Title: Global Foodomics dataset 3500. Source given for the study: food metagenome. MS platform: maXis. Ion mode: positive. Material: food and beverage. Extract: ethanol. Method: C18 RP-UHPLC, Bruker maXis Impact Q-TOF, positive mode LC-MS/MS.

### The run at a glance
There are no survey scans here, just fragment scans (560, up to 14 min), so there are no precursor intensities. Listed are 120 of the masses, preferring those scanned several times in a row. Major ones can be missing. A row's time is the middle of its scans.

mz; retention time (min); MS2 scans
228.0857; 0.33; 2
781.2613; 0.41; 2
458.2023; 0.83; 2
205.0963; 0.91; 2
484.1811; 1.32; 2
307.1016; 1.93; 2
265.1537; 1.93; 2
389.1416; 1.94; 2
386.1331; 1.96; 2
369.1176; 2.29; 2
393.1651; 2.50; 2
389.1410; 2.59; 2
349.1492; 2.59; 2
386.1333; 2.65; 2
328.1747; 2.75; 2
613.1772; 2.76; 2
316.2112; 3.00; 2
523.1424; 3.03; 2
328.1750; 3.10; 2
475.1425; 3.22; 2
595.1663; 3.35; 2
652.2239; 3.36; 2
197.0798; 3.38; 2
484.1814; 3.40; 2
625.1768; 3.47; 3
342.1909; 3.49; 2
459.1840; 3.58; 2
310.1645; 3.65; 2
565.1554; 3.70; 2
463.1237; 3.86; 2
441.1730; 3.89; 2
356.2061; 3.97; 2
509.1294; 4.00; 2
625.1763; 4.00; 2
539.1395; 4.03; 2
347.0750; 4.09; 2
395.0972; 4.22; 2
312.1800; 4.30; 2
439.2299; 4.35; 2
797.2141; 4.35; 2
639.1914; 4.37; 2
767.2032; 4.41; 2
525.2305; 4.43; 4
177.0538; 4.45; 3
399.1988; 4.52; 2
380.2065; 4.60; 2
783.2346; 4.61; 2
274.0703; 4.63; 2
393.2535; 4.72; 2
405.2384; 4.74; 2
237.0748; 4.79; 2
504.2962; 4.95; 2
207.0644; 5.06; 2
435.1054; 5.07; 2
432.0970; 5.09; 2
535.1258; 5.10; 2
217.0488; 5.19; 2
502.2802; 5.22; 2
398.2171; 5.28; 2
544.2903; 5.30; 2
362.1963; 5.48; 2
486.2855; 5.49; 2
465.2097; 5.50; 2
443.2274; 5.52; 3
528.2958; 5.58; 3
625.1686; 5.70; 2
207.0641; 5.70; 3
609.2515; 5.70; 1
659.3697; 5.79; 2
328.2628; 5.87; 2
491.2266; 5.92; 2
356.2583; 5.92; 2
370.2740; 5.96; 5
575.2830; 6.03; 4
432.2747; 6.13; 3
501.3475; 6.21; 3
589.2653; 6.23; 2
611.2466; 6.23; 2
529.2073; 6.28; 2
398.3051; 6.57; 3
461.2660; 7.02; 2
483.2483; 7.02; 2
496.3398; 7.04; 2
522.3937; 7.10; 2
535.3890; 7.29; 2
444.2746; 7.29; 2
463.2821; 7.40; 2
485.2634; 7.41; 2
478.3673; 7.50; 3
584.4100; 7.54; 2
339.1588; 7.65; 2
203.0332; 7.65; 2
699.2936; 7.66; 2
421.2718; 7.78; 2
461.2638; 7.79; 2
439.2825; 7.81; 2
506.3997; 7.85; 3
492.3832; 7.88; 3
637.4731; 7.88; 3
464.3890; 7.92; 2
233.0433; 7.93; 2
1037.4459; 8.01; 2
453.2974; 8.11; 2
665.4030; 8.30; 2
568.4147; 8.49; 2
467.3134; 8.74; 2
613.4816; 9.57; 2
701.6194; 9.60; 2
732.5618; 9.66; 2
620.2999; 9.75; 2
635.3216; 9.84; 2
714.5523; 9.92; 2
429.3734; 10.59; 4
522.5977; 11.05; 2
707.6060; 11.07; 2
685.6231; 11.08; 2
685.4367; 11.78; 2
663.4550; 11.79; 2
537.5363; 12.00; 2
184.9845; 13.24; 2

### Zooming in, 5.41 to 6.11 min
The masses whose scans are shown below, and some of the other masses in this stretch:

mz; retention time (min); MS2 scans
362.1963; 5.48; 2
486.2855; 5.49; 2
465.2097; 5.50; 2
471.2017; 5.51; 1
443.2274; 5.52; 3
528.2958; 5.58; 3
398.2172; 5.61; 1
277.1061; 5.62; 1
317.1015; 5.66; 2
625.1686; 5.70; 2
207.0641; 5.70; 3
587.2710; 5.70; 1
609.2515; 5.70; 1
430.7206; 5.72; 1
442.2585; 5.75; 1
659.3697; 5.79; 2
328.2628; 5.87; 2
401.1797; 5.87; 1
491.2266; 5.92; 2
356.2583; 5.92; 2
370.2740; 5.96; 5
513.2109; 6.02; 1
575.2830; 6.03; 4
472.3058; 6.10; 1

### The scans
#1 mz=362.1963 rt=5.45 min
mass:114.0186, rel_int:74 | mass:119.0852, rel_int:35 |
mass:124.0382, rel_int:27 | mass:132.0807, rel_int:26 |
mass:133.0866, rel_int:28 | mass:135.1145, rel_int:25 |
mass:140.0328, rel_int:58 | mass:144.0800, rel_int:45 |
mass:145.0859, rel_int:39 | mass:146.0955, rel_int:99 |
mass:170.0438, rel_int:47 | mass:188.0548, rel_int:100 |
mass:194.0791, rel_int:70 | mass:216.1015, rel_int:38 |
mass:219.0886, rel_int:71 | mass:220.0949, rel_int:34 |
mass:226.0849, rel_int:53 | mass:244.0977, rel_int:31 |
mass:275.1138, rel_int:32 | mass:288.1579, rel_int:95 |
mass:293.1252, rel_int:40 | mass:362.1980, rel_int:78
Formula candidates: C20H28NO5+, score 0.64. If C20H28NO5+: assigned product ions: 288.1579 C17H22NO3+, 244.0977 C14H14NO3+, 216.1015 C13H14NO2+, 194.0791 C10H12NO3+, 188.0548 C7H10NO5+, 170.0438 C7H8NO4+, 146.0955 C10H12N+, 145.0859 C7H13O3+, 144.0800 C10H10N+, 140.0328 C6H6NO3+, 132.0807 C9H10N+, 124.0382 C6H6NO2+, 119.0852 C9H11+, 114.0186 C4H4NO3+.

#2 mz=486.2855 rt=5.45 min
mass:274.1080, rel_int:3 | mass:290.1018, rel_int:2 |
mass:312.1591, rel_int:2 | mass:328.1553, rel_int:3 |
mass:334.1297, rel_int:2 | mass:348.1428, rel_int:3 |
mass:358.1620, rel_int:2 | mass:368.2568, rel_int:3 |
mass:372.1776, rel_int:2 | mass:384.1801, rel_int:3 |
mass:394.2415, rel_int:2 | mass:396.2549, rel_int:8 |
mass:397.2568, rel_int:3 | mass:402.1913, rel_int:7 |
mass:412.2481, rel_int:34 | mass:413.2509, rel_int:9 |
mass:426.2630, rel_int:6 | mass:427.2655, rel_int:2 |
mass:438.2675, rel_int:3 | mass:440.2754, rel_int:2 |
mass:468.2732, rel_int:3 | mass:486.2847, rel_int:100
Tentative composition C28H40NO6+. Estimated probability 0.53.
Assigned peaks:
274.1080 = C15H16NO4+
290.1018 = C15H16NO5+ (loss of C13H24O)
312.1591 = C19H22NO3+ (loss of C9H18O3)
328.1553 = C19H22NO4+ (loss of C9H18O2)
334.1297 = C17H20NO6+ (loss of C11H20)
348.1428 = C18H22NO6+ (loss of C10H18)
358.1620 = C20H24NO5+ (loss of C8H16O)
368.2568 = C24H34NO2+ (loss of C4H6O4)
372.1776 = C21H26NO5+ (loss of C7H14O)
384.1801 = C22H26NO5+ (loss of C6H14O)
396.2549 = C25H34NO3+ (loss of C3H6O3)
402.1913 = C22H28NO6+ (loss of C6H12)
412.2481 = C25H34NO4+ (loss of C3H6O2)
426.2630 = C26H36NO4+ (loss of C2H4O2)
440.2754 = C27H38NO4+ (loss of CH2O2)
468.2732 = C28H38NO5+ (loss of H2O)
486.2847 = C28H40NO6+ precursor

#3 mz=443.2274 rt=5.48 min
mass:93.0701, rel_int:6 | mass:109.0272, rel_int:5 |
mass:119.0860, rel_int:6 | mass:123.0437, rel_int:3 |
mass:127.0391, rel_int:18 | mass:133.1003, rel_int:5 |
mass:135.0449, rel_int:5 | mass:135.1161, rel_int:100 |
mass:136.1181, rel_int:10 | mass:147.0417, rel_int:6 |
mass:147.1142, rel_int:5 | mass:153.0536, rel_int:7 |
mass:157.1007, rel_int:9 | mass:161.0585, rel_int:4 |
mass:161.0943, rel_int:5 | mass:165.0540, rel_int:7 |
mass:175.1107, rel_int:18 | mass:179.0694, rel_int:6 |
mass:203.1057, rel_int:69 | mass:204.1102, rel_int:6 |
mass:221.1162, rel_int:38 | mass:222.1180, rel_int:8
Tentative composition C22H35O9+. Estimated probability 0.65.
Assigned peaks:
93.0701 = C7H9+
109.0272 = C6H5O2+
119.0860 = C9H11+
127.0391 = C6H7O3+
133.1003 = C10H13+
135.0449 = C8H7O2+
135.1161 = C10H15+
153.0536 = C8H9O3+
157.1007 = C12H13+
161.0585 = C10H9O2+
161.0943 = C11H13O+
165.0540 = C9H9O3+
175.1107 = C12H15O+
179.0694 = C10H11O3+
203.1057 = C13H15O2+
221.1162 = C13H17O3+

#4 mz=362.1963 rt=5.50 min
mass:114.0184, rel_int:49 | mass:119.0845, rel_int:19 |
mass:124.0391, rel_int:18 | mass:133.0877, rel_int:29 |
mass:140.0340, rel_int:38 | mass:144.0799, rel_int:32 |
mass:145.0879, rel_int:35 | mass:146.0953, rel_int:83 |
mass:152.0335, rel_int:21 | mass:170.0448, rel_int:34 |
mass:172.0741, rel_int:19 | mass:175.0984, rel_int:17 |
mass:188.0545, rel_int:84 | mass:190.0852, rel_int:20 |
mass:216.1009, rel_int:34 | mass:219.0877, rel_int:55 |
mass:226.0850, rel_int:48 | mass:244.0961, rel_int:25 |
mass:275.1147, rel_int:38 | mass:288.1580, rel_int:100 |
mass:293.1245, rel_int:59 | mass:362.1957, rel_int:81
Formula candidates: C20H28NO5+, score 0.88. If right, neutral C20H27NO5, [M+H]+. If C20H28NO5+: assigned product ions: 288.1580 C17H22NO3+, 244.0961 C14H14NO3+, 216.1009 C13H14NO2+, 190.0852 C11H12NO2+, 188.0545 C7H10NO5+, 172.0741 C11H10NO+, 170.0448 C7H8NO4+, 152.0335 C7H6NO3+, 146.0953 C10H12N+, 144.0799 C10H10N+, 140.0340 C6H6NO3+, 124.0391 C6H6NO2+, 119.0845 C9H11+, 114.0184 C4H4NO3+.

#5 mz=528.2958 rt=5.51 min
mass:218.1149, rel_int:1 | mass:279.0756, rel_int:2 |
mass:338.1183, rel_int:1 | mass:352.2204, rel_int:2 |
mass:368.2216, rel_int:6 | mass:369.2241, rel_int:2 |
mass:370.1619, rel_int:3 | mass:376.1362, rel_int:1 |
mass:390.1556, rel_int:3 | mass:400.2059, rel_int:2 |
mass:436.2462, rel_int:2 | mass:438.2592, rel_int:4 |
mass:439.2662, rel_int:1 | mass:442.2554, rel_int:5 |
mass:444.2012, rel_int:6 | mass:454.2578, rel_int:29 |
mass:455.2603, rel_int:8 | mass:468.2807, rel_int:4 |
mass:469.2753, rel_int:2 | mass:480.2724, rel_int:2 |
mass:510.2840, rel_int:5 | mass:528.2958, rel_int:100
Formula candidates: C30H42NO7+, score 0.83. If C30H42NO7+: assigned product ions: 510.2840 C30H40NO6+, 480.2724 C29H38NO5+, 454.2578 C27H36NO5+, 444.2012 C24H30NO7+, 442.2554 C26H36NO5+, 439.2662 C24H39O7+, 436.2462 C27H34NO4+, 400.2059 C23H30NO5+, 390.1556 C20H24NO7+, 376.1362 C19H22NO7+, 370.1619 C21H24NO5+, 368.2216 C23H30NO3+, 338.1183 C16H20NO7+, 218.1149 C13H16NO2+. Neutral losses: H2O to 510.2840.

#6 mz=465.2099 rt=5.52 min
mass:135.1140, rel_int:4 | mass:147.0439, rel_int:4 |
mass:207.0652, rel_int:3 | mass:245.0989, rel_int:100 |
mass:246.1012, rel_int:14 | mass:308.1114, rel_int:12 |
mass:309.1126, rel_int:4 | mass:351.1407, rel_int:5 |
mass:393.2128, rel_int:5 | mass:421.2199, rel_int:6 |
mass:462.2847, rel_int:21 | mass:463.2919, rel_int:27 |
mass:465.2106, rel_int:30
Formula candidates: C24H33O9+, score 0.20; C22H34NaO9+, score 0.17.

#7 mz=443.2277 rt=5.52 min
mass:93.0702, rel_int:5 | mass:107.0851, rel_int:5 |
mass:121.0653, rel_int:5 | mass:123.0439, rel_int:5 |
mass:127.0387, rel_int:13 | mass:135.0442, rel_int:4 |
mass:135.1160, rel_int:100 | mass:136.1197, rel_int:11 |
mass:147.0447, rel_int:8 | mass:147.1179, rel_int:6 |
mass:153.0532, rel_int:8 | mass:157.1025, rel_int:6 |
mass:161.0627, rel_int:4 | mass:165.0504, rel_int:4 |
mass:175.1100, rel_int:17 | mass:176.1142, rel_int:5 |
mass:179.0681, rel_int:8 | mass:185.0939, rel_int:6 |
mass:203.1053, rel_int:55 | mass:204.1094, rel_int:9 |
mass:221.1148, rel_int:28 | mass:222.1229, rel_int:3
Tentative composition C22H35O9+. Estimated probability 0.65.
Assigned peaks:
93.0702 = C7H9+
107.0851 = C8H11+
121.0653 = C8H9O+
123.0439 = C7H7O2+
127.0387 = C6H7O3+
135.0442 = C8H7O2+
135.1160 = C10H15+
147.0447 = C9H7O2+
153.0532 = C8H9O3+
175.1100 = C12H15O+
179.0681 = C10H11O3+
185.0939 = C13H13O+
203.1053 = C13H15O2+
221.1148 = C13H17O3+

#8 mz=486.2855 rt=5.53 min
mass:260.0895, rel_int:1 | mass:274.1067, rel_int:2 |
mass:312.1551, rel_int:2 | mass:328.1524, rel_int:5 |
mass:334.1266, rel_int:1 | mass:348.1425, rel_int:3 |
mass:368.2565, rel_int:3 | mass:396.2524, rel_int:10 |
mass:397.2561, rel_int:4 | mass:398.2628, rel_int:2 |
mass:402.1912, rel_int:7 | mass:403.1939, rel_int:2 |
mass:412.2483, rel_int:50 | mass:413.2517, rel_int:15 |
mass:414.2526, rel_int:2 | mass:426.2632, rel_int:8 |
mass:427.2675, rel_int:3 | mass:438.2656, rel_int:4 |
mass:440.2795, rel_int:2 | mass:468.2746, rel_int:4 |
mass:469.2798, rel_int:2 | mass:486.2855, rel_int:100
Tentative composition C28H40NO6+. Estimated probability 0.53.
Assigned peaks:
274.1067 = C15H16NO4+
328.1524 = C19H22NO4+ (loss of C9H18O2)
348.1425 = C18H22NO6+ (loss of C10H18)
368.2565 = C24H34NO2+ (loss of C4H6O4)
396.2524 = C25H34NO3+ (loss of C3H6O3)
402.1912 = C22H28NO6+ (loss of C6H12)
412.2483 = C25H34NO4+ (loss of C3H6O2)
426.2632 = C26H36NO4+ (loss of C2H4O2)
438.2656 = C27H36NO4+ (loss of CH4O2)
468.2746 = C28H38NO5+ (loss of H2O)
486.2855 = C28H40NO6+ precursor

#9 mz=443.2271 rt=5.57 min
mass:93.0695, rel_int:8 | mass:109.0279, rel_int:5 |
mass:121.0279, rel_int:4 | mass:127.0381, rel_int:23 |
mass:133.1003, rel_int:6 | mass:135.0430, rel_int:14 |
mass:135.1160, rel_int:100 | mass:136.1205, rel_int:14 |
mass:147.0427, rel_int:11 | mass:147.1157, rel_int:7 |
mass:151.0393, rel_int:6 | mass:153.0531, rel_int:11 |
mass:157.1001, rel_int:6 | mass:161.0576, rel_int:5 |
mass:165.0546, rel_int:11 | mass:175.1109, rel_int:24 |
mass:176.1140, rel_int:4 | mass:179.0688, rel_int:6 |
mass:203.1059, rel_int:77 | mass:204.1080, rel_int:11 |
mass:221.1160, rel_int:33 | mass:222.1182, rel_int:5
Tentative composition C22H35O9+. Estimated probability 0.65.
Assigned peaks:
93.0695 = C7H9+
109.0279 = C6H5O2+
121.0279 = C7H5O2+
127.0381 = C6H7O3+
133.1003 = C10H13+
135.0430 = C8H7O2+
135.1160 = C10H15+
147.0427 = C9H7O2+
147.1157 = C11H15+
151.0393 = C8H7O3+
153.0531 = C8H9O3+
157.1001 = C12H13+
161.0576 = C10H9O2+
165.0546 = C9H9O3+
175.1109 = C12H15O+
179.0688 = C10H11O3+
203.1059 = C13H15O2+
221.1160 = C13H17O3+

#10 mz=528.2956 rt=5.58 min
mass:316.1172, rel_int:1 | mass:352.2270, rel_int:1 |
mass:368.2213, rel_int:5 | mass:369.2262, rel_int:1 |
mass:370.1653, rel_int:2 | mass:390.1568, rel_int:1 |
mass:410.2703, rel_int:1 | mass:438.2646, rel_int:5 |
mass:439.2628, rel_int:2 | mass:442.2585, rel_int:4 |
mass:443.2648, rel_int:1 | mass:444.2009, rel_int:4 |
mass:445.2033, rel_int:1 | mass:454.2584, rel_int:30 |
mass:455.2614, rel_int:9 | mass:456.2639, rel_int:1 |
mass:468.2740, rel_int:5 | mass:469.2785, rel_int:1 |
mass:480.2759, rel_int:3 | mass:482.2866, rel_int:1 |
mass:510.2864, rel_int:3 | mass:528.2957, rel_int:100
Formula candidates: C30H42NO7+, score 0.82. If C30H42NO7+: fragment formulas: 510.2864 C30H40NO6+, 482.2866 C29H40NO5+, 480.2759 C29H38NO5+, 468.2740 C28H38NO5+, 454.2584 C27H36NO5+, 444.2009 C24H30NO7+, 442.2585 C26H36NO5+, 439.2628 C24H39O7+, 438.2646 C27H36NO4+, 410.2703 C26H36NO3+, 370.1653 C21H24NO5+, 368.2213 C23H30NO3+, 352.2270 C23H30NO2+. Neutral losses: H2O to 510.2864, C2H4O2 to 468.2740.

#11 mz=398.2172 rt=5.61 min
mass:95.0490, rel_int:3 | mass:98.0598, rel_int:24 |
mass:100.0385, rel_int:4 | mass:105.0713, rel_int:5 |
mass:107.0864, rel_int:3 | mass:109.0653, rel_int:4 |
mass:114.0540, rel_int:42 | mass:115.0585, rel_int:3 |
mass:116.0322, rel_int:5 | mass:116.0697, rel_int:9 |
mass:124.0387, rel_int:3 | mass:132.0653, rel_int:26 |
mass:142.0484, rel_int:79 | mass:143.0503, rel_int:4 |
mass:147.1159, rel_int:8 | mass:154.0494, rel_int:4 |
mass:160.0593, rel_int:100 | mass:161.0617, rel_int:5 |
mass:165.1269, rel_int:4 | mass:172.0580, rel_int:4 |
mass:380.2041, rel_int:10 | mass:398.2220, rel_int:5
Tentative composition C20H32NO7+. This scan alone may not settle the call. Estimated probability 0.73.
Assigned peaks:
98.0598 = C5H8NO+
109.0653 = C7H9O+
114.0540 = C5H8NO2+
116.0322 = C4H6NO3+
116.0697 = C5H10NO2+
132.0653 = C5H10NO3+
142.0484 = C6H8NO3+
147.1159 = C11H15+
154.0494 = C7H8NO3+
160.0593 = C6H10NO4+
380.2041 = C20H30NO6+ (loss of H2O)

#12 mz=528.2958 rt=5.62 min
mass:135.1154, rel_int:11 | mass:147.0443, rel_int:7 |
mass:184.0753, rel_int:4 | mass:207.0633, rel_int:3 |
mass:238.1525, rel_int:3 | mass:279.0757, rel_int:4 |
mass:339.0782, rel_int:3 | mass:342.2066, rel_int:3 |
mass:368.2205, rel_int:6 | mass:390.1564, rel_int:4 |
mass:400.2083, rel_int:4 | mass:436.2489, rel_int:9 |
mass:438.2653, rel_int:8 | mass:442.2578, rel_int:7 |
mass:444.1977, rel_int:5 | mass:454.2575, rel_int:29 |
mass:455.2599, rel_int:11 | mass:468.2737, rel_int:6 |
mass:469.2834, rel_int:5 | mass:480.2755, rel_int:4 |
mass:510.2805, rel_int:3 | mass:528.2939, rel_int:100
Formula candidates: C30H42NO7+, score 0.31. Neutral losses: H2O to 510.2805, C2H4O2 to 468.2737.

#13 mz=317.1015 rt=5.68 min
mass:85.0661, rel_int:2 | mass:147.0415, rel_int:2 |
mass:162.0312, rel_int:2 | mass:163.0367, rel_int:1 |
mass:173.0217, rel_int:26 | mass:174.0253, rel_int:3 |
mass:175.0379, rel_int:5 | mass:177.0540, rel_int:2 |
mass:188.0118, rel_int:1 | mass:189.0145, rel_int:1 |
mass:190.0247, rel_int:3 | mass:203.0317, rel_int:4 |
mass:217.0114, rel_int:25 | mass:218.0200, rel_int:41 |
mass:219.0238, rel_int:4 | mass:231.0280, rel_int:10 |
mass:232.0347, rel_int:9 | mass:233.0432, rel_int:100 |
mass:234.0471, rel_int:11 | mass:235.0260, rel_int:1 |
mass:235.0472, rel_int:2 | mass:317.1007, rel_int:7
Tentatively Byakangelicol, COc1c2ccoc2c(OCC2OC2(C)C)c2oc(=O)ccc12 or a related isomer (C17H16O6, [M+H]+). Estimated probability 0.59. Class: Coumarins and derivatives.
Assigned peaks:
175.0379 = C10H7O3+ (loss of C7H10O3)
231.0280 = C12H7O5+ (loss of C5H10O)
233.0432 = C12H9O5+ (loss of C5H8O)
317.1007 = C17H17O6+ precursor
Chance of each structure for C17H16O6 [M+H]+:
0.14 Byakangelicol, COc1c2ccoc2c(OCC2OC2(C)C)c2oc(=O)ccc12
0.10 Isobyakangelicol, COc1c2ccoc2c(OCC(=O)C(C)C)c2oc(=O)ccc12
0.05 Apaensin, C=C(C)C(O)COc1c2ccoc2c(OC)c2oc(=O)ccc12
0.71 none of these

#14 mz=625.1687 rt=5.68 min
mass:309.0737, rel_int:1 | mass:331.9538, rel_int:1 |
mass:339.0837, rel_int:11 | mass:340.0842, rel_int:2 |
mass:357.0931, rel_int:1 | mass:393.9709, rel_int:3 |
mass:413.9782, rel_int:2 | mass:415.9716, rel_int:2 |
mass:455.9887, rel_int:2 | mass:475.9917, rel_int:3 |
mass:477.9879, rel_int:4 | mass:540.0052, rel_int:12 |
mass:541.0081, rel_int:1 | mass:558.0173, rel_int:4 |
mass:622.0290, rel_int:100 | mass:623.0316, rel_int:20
Ion formula C28H33O16+; adduct and structure open. Much of the strong signal is not assigned to this ion.

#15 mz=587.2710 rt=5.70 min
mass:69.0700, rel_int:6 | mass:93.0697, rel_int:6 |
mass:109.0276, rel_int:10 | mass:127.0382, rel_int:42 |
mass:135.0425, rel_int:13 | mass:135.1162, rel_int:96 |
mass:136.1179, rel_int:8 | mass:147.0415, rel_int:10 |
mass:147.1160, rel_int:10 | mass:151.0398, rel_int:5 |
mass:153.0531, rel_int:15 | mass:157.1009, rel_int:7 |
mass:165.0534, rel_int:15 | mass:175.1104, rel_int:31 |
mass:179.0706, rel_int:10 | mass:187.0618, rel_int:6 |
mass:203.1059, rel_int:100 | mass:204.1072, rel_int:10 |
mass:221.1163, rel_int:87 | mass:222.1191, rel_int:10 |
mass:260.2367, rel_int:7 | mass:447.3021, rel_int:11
Tentative composition C28H43O13+. Estimated probability 0.83.
Assigned peaks:
69.0700 = C5H9+
93.0697 = C7H9+
109.0276 = C6H5O2+
127.0382 = C6H7O3+
135.0425 = C8H7O2+
135.1162 = C10H15+
147.1160 = C11H15+
151.0398 = C8H7O3+
153.0531 = C8H9O3+
157.1009 = C12H13+
165.0534 = C9H9O3+
175.1104 = C12H15O+
179.0706 = C10H11O3+
203.1059 = C13H15O2+
221.1163 = C13H17O3+

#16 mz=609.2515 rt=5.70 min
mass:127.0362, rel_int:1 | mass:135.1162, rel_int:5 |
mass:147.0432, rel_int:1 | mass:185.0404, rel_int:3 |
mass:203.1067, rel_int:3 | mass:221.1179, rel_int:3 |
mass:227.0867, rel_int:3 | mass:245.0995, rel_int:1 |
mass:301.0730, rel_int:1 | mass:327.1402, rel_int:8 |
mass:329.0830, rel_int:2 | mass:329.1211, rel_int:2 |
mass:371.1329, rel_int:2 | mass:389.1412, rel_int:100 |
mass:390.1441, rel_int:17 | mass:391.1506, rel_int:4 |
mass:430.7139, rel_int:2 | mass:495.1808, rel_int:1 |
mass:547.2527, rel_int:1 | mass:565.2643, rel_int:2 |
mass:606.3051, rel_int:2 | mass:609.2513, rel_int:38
Tentative composition C28H42NaO13+. Another ion of the same compound would help confirm this. Estimated probability 0.82.
Assigned peaks:
135.1162 = C10H15+
609.2513 = C28H42NaO13+ precursor

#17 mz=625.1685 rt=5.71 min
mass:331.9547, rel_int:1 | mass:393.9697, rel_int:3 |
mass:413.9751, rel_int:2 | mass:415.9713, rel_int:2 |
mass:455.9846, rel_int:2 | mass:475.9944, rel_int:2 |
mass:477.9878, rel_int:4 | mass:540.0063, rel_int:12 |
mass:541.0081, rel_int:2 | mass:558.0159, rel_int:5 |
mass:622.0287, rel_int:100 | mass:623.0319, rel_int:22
Ion formula C28H33O16+; adduct and structure open. Much of the strong signal is not assigned to this ion.

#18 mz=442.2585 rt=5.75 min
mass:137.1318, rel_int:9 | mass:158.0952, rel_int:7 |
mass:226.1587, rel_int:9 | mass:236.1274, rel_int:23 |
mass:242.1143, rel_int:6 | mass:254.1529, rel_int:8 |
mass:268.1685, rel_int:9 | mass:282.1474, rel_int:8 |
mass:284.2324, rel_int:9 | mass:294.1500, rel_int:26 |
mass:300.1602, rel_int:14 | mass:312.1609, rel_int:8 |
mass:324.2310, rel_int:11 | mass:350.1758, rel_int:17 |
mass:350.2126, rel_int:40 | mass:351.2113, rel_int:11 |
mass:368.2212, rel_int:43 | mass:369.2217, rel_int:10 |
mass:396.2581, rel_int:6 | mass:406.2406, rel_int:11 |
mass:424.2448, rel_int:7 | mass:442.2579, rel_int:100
Tentative composition C26H36NO5+. Estimated probability 0.54.
Assigned peaks:
137.1318 = C10H17+
158.0952 = C11H12N+
226.1587 = C16H20N+
236.1274 = C13H18NO3+
254.1529 = C17H20NO+ (loss of C9H16O4)
268.1685 = C18H22NO+ (loss of C8H14O4)
282.1474 = C18H20NO2+ (loss of C8H16O3)
294.1500 = C19H20NO2+ (loss of C7H16O3)
300.1602 = C18H22NO3+ (loss of C8H14O2)
312.1609 = C19H22NO3+ (loss of C7H14O2)
324.2310 = C22H30NO+ (loss of C4H6O4)
350.2126 = C23H28NO2+ (loss of C3H8O3)
351.2113 = C20H31O5+ (loss of C6H5N)
368.2212 = C23H30NO3+ (loss of C3H6O2)
424.2448 = C26H34NO4+ (loss of H2O)
442.2579 = C26H36NO5+ precursor
Chance of each structure for C26H35NO5 [M+H]+:
0.14 C=C1C2CC3C4N5CC6(C)CCCC47C(C2OC(=O)CC)C3(CC5(O)C67)C1OC(=O)CC
0.86 none of these

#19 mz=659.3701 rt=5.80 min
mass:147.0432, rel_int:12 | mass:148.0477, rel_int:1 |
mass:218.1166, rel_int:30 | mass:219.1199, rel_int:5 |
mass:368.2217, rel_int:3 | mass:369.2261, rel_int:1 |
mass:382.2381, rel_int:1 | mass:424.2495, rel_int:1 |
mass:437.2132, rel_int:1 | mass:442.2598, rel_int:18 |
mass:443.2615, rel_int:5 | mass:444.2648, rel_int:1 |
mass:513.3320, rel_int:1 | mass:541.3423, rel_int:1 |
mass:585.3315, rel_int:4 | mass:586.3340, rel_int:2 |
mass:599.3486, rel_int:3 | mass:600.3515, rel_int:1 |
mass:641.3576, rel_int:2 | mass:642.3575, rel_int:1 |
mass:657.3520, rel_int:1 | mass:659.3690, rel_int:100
Formula candidates: C39H51N2O7+, score 0.14.

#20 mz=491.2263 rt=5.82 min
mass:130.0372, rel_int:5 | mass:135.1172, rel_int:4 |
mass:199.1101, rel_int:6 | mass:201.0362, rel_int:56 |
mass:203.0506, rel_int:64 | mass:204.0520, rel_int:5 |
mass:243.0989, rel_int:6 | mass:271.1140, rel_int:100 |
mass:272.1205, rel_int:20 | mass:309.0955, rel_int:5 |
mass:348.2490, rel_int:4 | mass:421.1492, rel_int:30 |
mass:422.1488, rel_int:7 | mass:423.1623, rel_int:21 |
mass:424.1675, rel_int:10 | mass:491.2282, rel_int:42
C24H36NaO9+; most likely C24H36O9 as [M+Na]+. No structure assigned. This scan alone may not settle the call. Estimated probability 0.79.
Assigned peaks:
135.1172 = C10H15+
201.0362 = C6H10NaO6+
203.0506 = C6H12NaO6+
491.2282 = C24H36NaO9+ precursor

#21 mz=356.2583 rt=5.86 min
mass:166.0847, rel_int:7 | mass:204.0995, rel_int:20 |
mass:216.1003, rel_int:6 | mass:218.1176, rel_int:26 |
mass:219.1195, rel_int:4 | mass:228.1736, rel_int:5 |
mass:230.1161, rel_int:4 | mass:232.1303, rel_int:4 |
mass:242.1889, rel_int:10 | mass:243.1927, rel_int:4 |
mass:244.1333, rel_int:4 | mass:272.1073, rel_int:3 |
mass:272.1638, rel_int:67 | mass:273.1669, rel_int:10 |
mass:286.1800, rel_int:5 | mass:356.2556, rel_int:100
Formula candidates: C23H34NO2+, score 0.79. If right, neutral C23H33NO2, [M+H]+. If C23H34NO2+: fragment formulas: 286.1800 C18H24NO2+, 272.1638 C17H22NO2+, 244.1333 C15H18NO2+, 242.1889 C17H24N+, 232.1303 C14H18NO2+, 230.1161 C14H16NO2+, 228.1736 C16H22N+, 218.1176 C13H16NO2+, 216.1003 C13H14NO2+, 204.0995 C12H14NO2+, 166.0847 C9H12NO2+.

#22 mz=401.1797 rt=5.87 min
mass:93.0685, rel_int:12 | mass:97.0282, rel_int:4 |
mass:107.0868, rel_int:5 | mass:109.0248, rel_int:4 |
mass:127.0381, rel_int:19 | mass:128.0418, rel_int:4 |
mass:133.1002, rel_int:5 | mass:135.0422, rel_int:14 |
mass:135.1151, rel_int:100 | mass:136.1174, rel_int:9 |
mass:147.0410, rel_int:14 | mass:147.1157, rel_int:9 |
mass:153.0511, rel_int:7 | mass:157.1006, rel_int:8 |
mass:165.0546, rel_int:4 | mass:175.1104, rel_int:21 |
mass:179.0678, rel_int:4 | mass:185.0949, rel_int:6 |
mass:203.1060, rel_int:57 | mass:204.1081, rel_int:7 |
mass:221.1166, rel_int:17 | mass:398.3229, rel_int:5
Neutral losses: C6H12O6 to 221.1166. Fragments with one fitting formula: 157.1006 C12H13+.

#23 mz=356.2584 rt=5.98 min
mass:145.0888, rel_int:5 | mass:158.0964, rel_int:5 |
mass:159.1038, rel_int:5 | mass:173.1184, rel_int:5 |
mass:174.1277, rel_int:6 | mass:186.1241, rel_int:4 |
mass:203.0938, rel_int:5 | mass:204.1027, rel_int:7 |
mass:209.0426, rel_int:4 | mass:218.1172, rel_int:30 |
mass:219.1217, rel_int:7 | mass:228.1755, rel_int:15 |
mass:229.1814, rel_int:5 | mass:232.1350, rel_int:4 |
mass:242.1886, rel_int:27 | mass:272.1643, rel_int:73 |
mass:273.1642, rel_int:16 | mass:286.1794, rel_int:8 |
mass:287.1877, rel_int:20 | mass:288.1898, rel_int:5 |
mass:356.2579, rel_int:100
Formula candidates: C23H34NO2+, score 0.71. If right, neutral C23H33NO2, [M+H]+. If C23H34NO2+: fragment formulas: 286.1794 C18H24NO2+, 272.1643 C17H22NO2+, 242.1886 C17H24N+, 228.1755 C16H22N+, 218.1172 C13H16NO2+, 204.1027 C12H14NO2+, 174.1277 C12H16N+, 158.0964 C11H12N+.

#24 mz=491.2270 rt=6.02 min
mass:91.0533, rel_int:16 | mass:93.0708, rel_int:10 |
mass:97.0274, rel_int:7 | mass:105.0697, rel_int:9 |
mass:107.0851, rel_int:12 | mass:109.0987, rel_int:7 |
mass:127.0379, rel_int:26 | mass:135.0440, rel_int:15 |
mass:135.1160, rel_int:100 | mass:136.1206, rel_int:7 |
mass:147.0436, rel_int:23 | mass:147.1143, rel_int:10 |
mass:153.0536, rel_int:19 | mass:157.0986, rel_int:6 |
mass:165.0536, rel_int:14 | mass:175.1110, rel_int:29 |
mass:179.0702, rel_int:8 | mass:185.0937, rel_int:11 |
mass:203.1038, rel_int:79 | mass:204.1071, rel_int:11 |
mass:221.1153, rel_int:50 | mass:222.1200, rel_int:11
Tentatively COc1cc(CCC(CC(CCc2cc(OC)c(O)c(OC)c2)OC(C)=O)OC(C)=O)ccc1O (C26H34O9, [M+H]+). This scan alone may not settle the call. Estimated probability 0.57.
Assigned peaks:
91.0533 = C7H7+
93.0708 = C7H9+
97.0274 = C5H5O2+
105.0697 = C8H9+
107.0851 = C8H11+
127.0379 = C6H7O3+
135.0440 = C8H7O2+
135.1160 = C10H15+
147.0436 = C9H7O2+
153.0536 = C8H9O3+
165.0536 = C9H9O3+
175.1110 = C12H15O+
179.0702 = C10H11O3+
185.0937 = C13H13O+
203.1038 = C13H15O2+
221.1153 = C13H17O3+
Chance of each structure for C26H34O9 [M+H]+:
0.57 COc1cc(CCC(CC(CCc2cc(OC)c(O)c(OC)c2)OC(C)=O)OC(C)=O)ccc1O
0.43 none of these

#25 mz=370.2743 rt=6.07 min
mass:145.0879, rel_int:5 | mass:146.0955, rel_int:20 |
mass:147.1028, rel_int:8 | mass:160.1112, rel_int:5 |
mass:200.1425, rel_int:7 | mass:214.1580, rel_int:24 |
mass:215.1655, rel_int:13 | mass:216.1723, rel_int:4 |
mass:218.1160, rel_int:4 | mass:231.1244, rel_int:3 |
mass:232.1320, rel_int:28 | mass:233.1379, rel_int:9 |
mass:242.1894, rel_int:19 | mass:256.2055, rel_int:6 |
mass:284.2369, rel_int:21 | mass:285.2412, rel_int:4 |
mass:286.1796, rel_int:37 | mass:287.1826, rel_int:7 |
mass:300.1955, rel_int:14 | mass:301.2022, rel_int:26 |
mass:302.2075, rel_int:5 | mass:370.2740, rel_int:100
Tentative composition C24H36NO2+. Estimated probability 0.87.
Assigned peaks:
146.0955 = C10H12N+
160.1112 = C11H14N+
200.1425 = C14H18N+ (loss of C10H18O2)
214.1580 = C15H20N+ (loss of C9H16O2)
216.1723 = C15H22N+ (loss of C9H14O2)
218.1160 = C13H16NO2+ (loss of C11H20)
232.1320 = C14H18NO2+ (loss of C10H18)
242.1894 = C17H24N+ (loss of C7H12O2)
256.2055 = C18H26N+ (loss of C6H10O2)
284.2369 = C20H30N+ (loss of C4H6O2)
286.1796 = C18H24NO2+ (loss of C6H12)
300.1955 = C19H26NO2+ (loss of C5H10)
370.2740 = C24H36NO2+ precursor

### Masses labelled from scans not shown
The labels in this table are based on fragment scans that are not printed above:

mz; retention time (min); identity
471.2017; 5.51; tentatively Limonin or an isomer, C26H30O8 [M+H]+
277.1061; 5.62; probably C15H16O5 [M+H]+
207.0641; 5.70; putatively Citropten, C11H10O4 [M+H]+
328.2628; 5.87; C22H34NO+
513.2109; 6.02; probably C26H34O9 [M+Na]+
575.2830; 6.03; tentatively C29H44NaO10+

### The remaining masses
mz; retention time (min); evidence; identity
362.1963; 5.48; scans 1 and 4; unknown
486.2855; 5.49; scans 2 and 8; tentatively C28H40NO6+
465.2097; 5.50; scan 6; unknown
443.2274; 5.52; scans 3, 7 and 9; tentatively C22H35O9+
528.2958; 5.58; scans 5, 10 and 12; unknown
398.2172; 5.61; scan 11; tentatively C20H32NO7+
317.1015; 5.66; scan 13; tentatively Byakangelicol or an isomer, C17H16O6 [M+H]+
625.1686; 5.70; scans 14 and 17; probably C28H33O16+ (the spectrum may be mixed)
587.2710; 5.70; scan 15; tentatively C28H43O13+
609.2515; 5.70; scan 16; tentatively C28H42NaO13+
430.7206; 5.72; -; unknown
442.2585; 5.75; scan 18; tentatively C26H36NO5+
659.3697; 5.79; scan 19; unknown
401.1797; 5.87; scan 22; unknown
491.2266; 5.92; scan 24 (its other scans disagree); tentatively COc1cc(CCC(CC(CCc2cc(OC)c(O)c(OC)c2)OC(C)=O)OC(C)=O)ccc1O, C26H34O9 [M+H]+
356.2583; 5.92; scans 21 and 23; unknown
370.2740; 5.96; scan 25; tentatively C24H36NO2+
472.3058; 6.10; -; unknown